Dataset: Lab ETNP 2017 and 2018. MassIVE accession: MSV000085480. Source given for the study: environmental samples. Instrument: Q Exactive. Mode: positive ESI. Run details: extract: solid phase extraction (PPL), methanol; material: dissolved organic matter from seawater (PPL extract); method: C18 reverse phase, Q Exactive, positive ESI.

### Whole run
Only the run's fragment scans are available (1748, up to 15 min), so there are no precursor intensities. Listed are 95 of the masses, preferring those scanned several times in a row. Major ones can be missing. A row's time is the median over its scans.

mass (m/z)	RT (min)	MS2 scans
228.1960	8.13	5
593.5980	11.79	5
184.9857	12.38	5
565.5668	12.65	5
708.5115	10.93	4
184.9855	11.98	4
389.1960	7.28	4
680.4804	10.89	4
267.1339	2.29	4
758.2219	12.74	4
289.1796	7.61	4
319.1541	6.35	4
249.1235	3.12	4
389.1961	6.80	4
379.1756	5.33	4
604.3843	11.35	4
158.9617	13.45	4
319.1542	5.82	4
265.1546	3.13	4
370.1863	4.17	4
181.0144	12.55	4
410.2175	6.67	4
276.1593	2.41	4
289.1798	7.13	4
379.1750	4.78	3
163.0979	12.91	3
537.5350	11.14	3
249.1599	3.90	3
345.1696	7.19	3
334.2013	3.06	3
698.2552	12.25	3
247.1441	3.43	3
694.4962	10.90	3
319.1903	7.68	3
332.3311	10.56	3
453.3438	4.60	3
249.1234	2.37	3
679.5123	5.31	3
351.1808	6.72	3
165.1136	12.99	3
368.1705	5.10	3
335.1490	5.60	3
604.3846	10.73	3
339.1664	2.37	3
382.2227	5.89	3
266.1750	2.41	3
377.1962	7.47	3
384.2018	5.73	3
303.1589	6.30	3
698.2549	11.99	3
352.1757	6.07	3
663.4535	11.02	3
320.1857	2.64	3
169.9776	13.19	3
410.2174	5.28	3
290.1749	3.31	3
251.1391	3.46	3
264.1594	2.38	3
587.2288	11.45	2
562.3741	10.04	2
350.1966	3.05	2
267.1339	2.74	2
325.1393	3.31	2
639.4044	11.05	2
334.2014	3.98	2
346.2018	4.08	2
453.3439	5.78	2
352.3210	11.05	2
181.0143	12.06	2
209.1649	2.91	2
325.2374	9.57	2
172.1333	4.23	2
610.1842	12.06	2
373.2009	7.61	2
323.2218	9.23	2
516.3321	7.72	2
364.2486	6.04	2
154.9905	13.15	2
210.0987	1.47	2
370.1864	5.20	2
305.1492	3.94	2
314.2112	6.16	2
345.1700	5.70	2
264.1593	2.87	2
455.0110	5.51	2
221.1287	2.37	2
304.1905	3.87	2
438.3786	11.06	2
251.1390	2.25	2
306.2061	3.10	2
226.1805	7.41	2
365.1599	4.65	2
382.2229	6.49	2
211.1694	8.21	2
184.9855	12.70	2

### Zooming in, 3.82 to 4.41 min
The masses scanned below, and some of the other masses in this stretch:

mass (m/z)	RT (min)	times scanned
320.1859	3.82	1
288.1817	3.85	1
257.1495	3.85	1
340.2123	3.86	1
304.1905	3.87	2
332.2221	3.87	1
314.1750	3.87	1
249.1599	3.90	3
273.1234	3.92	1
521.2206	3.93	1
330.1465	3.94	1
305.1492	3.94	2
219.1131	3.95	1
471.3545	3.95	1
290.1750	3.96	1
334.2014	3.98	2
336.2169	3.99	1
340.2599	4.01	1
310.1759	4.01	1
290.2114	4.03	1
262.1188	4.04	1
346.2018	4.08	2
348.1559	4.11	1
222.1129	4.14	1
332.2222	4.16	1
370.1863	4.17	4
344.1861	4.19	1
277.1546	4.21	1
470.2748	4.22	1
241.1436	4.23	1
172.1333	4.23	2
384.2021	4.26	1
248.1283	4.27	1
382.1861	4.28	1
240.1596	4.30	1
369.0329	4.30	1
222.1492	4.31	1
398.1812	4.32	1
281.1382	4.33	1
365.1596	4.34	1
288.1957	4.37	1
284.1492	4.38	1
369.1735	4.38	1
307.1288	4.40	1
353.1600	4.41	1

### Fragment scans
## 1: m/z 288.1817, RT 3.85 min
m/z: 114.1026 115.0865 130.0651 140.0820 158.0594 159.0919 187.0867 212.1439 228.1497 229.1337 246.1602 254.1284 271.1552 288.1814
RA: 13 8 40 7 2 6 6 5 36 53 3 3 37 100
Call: Likely formula C15H21N5O ([M+H]+, ion C15H22N5O+). Confidence 0.99. Class: Indoles and derivatives.
Structure candidates for C15H21N5O [M+H]+, most likely first: 0.48 NC(N)=NCCCCNC(=O)Cc1c[nH]c2ccccc12; 0.52 none of these
Peaks: 114.1026: C5H12N3+; 115.0865: C5H11N2O+; 130.0651: C9H8N+; 140.0820: C6H10N3O+; 158.0594: C10H8NO+; 159.0919: C10H11N2+; 187.0867: C11H11N2O+; 228.1497: C14H18N3+; 229.1337: C14H17N2O+; 246.1602: C14H20N3O+; 271.1552: C15H19N4O+; 288.1814: precursor

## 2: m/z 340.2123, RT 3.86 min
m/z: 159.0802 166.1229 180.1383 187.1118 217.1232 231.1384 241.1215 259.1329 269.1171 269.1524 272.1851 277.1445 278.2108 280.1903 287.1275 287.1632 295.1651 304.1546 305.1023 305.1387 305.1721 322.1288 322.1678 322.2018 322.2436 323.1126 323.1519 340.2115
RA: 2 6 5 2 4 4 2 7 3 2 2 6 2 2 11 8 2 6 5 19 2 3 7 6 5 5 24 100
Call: Tentative composition C18H30NO5+. This ion alone may not settle the call.

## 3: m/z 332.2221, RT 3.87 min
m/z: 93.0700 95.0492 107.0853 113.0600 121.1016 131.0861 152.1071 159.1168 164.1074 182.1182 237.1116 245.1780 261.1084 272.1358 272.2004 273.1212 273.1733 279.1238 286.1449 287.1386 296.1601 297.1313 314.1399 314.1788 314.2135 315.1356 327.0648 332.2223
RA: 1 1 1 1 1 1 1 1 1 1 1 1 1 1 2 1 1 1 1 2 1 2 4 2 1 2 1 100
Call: Tentative composition C20H30NO3+.

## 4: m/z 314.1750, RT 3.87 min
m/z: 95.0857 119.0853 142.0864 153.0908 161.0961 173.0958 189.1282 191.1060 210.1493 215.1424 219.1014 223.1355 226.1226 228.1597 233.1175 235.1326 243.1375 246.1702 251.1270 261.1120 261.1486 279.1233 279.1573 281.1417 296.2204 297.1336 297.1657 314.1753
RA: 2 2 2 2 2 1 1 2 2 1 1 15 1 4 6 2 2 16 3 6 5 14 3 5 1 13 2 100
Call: Tentative composition C19H24NO3+. This ion alone may not settle the call.

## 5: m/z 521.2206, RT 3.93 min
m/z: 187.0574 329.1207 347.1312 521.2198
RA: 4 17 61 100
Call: Tentative composition C21H38NaO13+. Confidence 0.51.
Structure candidates for C21H38O13 [M+Na]+, most likely first: 0.11 COC1C(C)OC(OC2C(O)C(C)OC(OC3C(O)C(C)OC(O)C3OC)C2O)C(OC)C1O (in silico); 0.89 none of these
Peaks: 187.0574: C6H12NaO5+; 329.1207: C13H22NaO8+; 347.1312: C13H24NaO9+; 521.2198: precursor

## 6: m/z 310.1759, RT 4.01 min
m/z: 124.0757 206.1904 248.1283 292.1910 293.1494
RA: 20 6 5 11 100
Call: Tentative composition C15H24N3O4+. Confidence 0.65.
Peaks: 124.0757: C7H10NO+; 206.1904: C14H24N+; 248.1283: C14H18NO3+; 293.1494: C15H21N2O4+

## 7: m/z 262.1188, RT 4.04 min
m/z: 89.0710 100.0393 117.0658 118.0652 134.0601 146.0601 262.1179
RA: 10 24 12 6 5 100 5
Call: Likely formula C13H15N3O3 ([M+H]+, ion C13H16N3O3+). Confidence 0.78.
Peaks: 89.0710: C3H9N2O+; 100.0393: C4H6NO2+; 117.0658: C4H9N2O2+; 118.0652: C8H8N+; 134.0601: C8H8NO+; 146.0601: C9H8NO+; 262.1179: precursor

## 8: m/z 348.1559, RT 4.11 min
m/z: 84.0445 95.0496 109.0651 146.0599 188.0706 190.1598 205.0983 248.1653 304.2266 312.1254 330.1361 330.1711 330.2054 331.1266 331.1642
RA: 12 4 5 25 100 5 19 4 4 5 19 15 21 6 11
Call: Likely formula C17H21N3O5 ([M+H]+, ion C17H22N3O5+). Confidence 0.80. Class: Carboxylic acids and derivatives.
Peaks: 84.0445: C4H6NO+; 95.0496: C6H7O+; 109.0651: C7H9O+; 146.0599: C9H8NO+; 188.0706: C11H10NO2+; 190.1598: C13H20N+; 248.1653: C15H22NO2+

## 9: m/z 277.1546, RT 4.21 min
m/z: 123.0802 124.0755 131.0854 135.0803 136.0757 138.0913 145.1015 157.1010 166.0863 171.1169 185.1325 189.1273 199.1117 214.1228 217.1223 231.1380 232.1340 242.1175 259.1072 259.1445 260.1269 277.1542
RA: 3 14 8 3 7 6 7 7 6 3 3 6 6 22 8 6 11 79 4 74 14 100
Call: Ion formula C15H21N2O3+; adduct and structure open. Confidence 0.99.
Peaks: 123.0802: C8H11O+; 124.0755: C7H10NO+; 131.0854: C10H11+; 135.0803: C9H11O+; 136.0757: C8H10NO+; 138.0913: C8H12NO+; 145.1015: C11H13+; 157.1010: C12H13+; 166.0863: C9H12NO2+; 171.1169: C13H15+; 185.1325: C14H17+; 189.1273: C13H17O+; 199.1117: C14H15O+; 214.1228: C14H16NO+; 217.1223: C14H17O2+; 232.1340: C14H18NO2+; 242.1175: C15H16NO2+; 259.1445: C15H19N2O2+; 277.1542: precursor

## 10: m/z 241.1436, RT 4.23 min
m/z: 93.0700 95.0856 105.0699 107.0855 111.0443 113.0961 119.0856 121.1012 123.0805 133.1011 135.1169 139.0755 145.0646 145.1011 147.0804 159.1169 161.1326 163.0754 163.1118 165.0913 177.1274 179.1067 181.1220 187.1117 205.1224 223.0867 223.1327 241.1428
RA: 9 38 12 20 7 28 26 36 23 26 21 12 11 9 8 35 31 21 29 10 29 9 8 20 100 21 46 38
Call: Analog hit: 5,8-Dihydroxy-3,5,8-trimethyl-4a,5,6,7,7a,8,9,9a-octahydroazuleno[6,5-b]furan-2(4H)-one | CC1=C2CC3C(CCC3(C)O)C(C)(O)CC2OC1=O | [M+H]+ | delta -26.0157 | -C2H2. Formula C13H20O4, [M+H]+. The scaffold is a hypothesis.
Peaks: 93.0700: C7H9+; 95.0856: C7H11+; 105.0699: C8H9+; 107.0855: C8H11+; 111.0443: C6H7O2+; 119.0856: C9H11+; 121.1012: C9H13+; 123.0805: C8H11O+; 133.1011: C10H13+; 135.1169: C10H15+; 145.0646: C10H9O+; 145.1011: C11H13+; 147.0804: C10H11O+; 159.1169: C12H15+; 161.1326: C12H17+; 163.0754: C10H11O2+; 163.1118: C11H15O+; 165.0913: C10H13O2+; 177.1274: C12H17O+; 179.1067: C11H15O2+; 187.1117: C13H15O+; 205.1224: C13H17O2+; 223.1327: C13H19O3+; 241.1428: precursor

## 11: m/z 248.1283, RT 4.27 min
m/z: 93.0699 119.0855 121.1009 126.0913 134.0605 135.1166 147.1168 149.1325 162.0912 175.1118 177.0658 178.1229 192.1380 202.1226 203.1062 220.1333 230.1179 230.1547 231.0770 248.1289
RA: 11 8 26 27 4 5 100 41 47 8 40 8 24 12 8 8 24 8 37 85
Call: Ion formula C14H18NO3+; adduct and structure open. Confidence 1.00.
Peaks: 93.0699: C7H9+; 119.0855: C9H11+; 121.1009: C9H13+; 126.0913: C7H12NO+; 134.0605: C8H8NO+; 135.1166: C10H15+; 147.1168: C11H15+; 149.1325: C11H17+; 162.0912: C10H12NO+; 175.1118: C12H15O+; 178.1229: C11H16NO+; 192.1380: C12H18NO+; 202.1226: C13H16NO+; 203.1062: C13H15O2+; 220.1333: C13H18NO2+; 230.1179: C14H16NO2+; 248.1289: precursor

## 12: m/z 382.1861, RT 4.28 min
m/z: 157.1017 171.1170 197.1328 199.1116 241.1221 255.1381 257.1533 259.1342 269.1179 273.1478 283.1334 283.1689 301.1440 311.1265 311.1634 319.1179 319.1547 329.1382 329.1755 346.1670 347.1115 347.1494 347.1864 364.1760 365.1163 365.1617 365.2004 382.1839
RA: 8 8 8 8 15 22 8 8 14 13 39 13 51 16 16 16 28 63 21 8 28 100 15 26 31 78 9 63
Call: Ion formula C19H28NO7+; adduct and structure open. Confidence 1.00.
Peaks: 157.1017: C12H13+; 171.1170: C13H15+; 197.1328: C15H17+; 199.1116: C14H15O+; 241.1221: C16H17O2+; 255.1381: C17H19O2+; 257.1533: C17H21O2+; 269.1179: C17H17O3+; 273.1478: C17H21O3+; 283.1334: C18H19O3+; 301.1440: C18H21O4+; 319.1179: C17H19O6+; 319.1547: C18H23O5+; 329.1382: C19H21O5+; 347.1494: C19H23O6+; 364.1760: C19H26NO6+; 382.1839: precursor

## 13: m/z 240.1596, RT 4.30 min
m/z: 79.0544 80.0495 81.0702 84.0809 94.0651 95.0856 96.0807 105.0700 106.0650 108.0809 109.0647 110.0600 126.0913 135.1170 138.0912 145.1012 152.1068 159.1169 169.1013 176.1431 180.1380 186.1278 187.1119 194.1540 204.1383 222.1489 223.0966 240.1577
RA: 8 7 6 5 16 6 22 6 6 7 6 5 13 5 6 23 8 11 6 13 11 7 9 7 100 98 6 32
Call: Likely formula C13H21NO3 ([M+H]+, ion C13H22NO3+). Confidence 0.71.
Peaks: 79.0544: C6H7+; 80.0495: C5H6N+; 81.0702: C6H9+; 84.0809: C5H10N+; 94.0651: C6H8N+; 95.0856: C7H11+; 96.0807: C6H10N+; 105.0700: C8H9+; 106.0650: C7H8N+; 108.0809: C7H10N+; 109.0647: C7H9O+; 110.0600: C6H8NO+; 126.0913: C7H12NO+; 135.1170: C10H15+; 138.0912: C8H12NO+; 145.1012: C11H13+; 152.1068: C9H14NO+; 159.1169: C12H15+; 169.1013: C13H13+; 176.1431: C12H18N+; 180.1380: C11H18NO+; 186.1278: C13H16N+; 187.1119: C13H15O+; 194.1540: C12H20NO+; 204.1383: C13H18NO+; 222.1489: C13H20NO2+; 240.1577: precursor

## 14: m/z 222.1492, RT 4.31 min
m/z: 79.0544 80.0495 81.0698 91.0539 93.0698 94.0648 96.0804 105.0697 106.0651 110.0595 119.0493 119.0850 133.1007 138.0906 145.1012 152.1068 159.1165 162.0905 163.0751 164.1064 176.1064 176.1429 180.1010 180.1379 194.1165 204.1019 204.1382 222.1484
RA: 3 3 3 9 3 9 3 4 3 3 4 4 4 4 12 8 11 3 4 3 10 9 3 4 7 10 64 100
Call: Comes out with scan 13, and the two masses fit one molecule, C13H21NO3, as [M+H]+ there and [M+H-H2O]+ here. The ion is then C13H20NO2+.
Peaks: 79.0544: C6H7+; 80.0495: C5H6N+; 81.0698: C6H9+; 91.0539: C7H7+; 93.0698: C7H9+; 94.0648: C6H8N+; 96.0804: C6H10N+; 105.0697: C8H9+; 106.0651: C7H8N+; 110.0595: C6H8NO+; 119.0493: C8H7O+; 119.0850: C9H11+; 133.1007: C10H13+; 138.0906: C8H12NO+; 145.1012: C11H13+; 152.1068: C9H14NO+; 159.1165: C12H15+; 162.0905: C10H12NO+; 163.0751: C10H11O2+; 164.1064: C10H14NO+; 176.1064: C11H14NO+; 176.1429: C12H18N+; 180.1010: C10H14NO2+; 180.1379: C11H18NO+; 204.1382: C13H18NO+; 222.1484: precursor

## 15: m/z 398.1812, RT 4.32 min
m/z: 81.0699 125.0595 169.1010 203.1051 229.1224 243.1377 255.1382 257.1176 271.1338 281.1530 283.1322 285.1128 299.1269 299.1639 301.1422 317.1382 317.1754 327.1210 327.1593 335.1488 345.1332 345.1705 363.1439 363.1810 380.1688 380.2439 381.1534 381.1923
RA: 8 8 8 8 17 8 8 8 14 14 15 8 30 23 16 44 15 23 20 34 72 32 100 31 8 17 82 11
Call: Likely formula C19H24O8 ([M+NH4]+, ion C19H28NO8+). Confidence 0.94.
Peaks: 81.0699: C6H9+; 125.0595: C7H9O2+; 169.1010: C13H13+; 229.1224: C15H17O2+; 243.1377: C16H19O2+; 255.1382: C17H19O2+; 257.1176: C16H17O3+; 271.1338: C17H19O3+; 283.1322: C18H19O3+; 285.1128: C17H17O4+; 299.1269: C18H19O4+; 317.1382: C18H21O5+; 335.1488: C18H23O6+; 345.1332: C19H21O6+; 363.1439: C19H23O7+; 381.1534: C19H25O8+

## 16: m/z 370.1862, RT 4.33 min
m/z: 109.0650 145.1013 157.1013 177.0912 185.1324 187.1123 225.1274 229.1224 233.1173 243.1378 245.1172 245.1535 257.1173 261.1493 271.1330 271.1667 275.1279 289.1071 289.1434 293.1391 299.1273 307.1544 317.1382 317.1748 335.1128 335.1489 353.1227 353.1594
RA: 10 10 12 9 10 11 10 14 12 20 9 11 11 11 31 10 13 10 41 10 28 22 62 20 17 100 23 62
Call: Likely formula C18H24O7 ([M+NH4]+, ion C18H28NO7+). Confidence 0.97.
Peaks: 109.0650: C7H9O+; 145.1013: C11H13+; 157.1013: C12H13+; 177.0912: C11H13O2+; 185.1324: C14H17+; 187.1123: C13H15O+; 225.1274: C16H17O+; 229.1224: C15H17O2+; 233.1173: C14H17O3+; 243.1378: C16H19O2+; 245.1172: C15H17O3+; 245.1535: C16H21O2+; 257.1173: C16H17O3+; 261.1493: C16H21O3+; 271.1330: C17H19O3+; 275.1279: C16H19O4+; 289.1071: C16H17O5+; 289.1434: C17H21O4+; 293.1391: C16H21O5+; 299.1273: C18H19O4+; 307.1544: C17H23O5+; 317.1382: C18H21O5+; 335.1489: C18H23O6+; 353.1594: C18H25O7+

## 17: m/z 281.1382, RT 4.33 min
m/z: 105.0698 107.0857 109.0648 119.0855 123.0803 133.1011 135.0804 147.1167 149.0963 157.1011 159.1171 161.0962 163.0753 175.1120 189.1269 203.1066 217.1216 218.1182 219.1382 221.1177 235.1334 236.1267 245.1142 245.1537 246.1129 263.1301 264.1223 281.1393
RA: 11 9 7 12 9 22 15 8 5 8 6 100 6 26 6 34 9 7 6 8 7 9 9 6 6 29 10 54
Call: Likely formula C15H20O5 ([M+H]+, ion C15H21O5+). Confidence 0.92.
Peaks: 105.0698: C8H9+; 107.0857: C8H11+; 109.0648: C7H9O+; 119.0855: C9H11+; 123.0803: C8H11O+; 133.1011: C10H13+; 135.0804: C9H11O+; 147.1167: C11H15+; 149.0963: C10H13O+; 157.1011: C12H13+; 159.1171: C12H15+; 161.0962: C11H13O+; 163.0753: C10H11O2+; 175.1120: C12H15O+; 189.1269: C13H17O+; 203.1066: C13H15O2+; 217.1216: C14H17O2+; 219.1382: C14H19O2+; 221.1177: C13H17O3+; 235.1334: C14H19O3+; 281.1393: precursor

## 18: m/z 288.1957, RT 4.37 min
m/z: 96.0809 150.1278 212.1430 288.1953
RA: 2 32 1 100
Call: Ion formula C18H26NO2+; adduct and structure open. Confidence 0.99.
Peaks: 96.0809: C6H10N+; 150.1278: C10H16N+; 212.1430: C15H18N+; 288.1953: precursor

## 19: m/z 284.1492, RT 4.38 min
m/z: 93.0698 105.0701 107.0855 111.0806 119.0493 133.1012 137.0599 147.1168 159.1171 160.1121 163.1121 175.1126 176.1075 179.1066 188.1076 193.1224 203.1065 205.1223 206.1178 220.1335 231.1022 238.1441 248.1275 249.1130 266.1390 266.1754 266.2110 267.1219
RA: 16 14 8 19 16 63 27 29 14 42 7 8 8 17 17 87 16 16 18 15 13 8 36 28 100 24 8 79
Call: Ion formula C14H22NO5+; adduct and structure open. Confidence 0.99.
Peaks: 93.0698: C7H9+; 105.0701: C8H9+; 107.0855: C8H11+; 111.0806: C7H11O+; 119.0493: C8H7O+; 133.1012: C10H13+; 137.0599: C8H9O2+; 147.1168: C11H15+; 159.1171: C12H15+; 160.1121: C11H14N+; 163.1121: C11H15O+; 175.1126: C12H15O+; 176.1075: C11H14NO+; 179.1066: C11H15O2+; 188.1076: C12H14NO+; 193.1224: C12H17O2+; 203.1065: C13H15O2+; 205.1223: C13H17O2+; 206.1178: C12H16NO2+; 220.1335: C13H18NO2+; 231.1022: C14H15O3+; 238.1441: C13H20NO3+; 248.1275: C14H18NO3+; 249.1130: C14H17O4+; 266.1390: C14H20NO4+; 267.1219: C14H19O5+

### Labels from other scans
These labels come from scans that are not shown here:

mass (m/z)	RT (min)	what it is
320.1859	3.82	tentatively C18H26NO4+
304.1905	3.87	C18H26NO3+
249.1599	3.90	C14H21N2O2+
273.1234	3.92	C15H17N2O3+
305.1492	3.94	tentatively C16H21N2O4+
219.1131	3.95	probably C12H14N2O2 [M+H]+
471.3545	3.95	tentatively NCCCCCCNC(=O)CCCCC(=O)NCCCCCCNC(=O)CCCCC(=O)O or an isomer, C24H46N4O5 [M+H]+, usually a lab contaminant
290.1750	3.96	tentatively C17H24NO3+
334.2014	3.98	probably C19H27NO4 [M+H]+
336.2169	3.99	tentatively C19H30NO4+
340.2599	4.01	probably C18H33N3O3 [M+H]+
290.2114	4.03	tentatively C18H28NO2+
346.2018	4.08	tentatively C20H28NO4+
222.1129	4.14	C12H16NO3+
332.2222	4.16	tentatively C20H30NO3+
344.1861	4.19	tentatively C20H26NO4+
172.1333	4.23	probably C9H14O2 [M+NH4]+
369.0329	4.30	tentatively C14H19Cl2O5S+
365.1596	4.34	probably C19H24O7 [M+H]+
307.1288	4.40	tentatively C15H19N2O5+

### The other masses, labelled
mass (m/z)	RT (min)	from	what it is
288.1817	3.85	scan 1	probably C15H21N5O [M+H]+
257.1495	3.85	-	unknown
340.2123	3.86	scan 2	tentatively C18H30NO5+
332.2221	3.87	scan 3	tentatively C20H30NO3+
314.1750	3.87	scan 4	tentatively C19H24NO3+
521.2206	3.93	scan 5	tentatively C21H38NaO13+
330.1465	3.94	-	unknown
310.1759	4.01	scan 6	tentatively C15H24N3O4+
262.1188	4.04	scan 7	probably C13H15N3O3 [M+H]+
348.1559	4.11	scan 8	probably C17H21N3O5 [M+H]+
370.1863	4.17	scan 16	probably C18H24O7 [M+NH4]+
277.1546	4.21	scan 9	C15H21N2O3+
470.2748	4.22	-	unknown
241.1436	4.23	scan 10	probably C13H20O4 [M+H]+
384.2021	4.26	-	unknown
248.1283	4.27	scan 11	C14H18NO3+
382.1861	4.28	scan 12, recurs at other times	C19H28NO7+ (perhaps background, or a peak's tail)
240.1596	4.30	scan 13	probably C13H21NO3 [M+H]+
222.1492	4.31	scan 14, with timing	probably [M+H-H2O]+ of the molecule that gives 240.1596 (C13H21NO3)
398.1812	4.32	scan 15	probably C19H24O8 [M+NH4]+
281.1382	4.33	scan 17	probably C15H20O5 [M+H]+
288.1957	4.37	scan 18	C18H26NO2+
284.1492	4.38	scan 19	C14H22NO5+
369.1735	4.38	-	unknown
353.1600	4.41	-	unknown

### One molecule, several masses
- At 4.30 min, 2 masses probably come from one molecule, C13H21NO3: 240.1596 [M+H]+ and 222.1492 [M+H-H2O]+.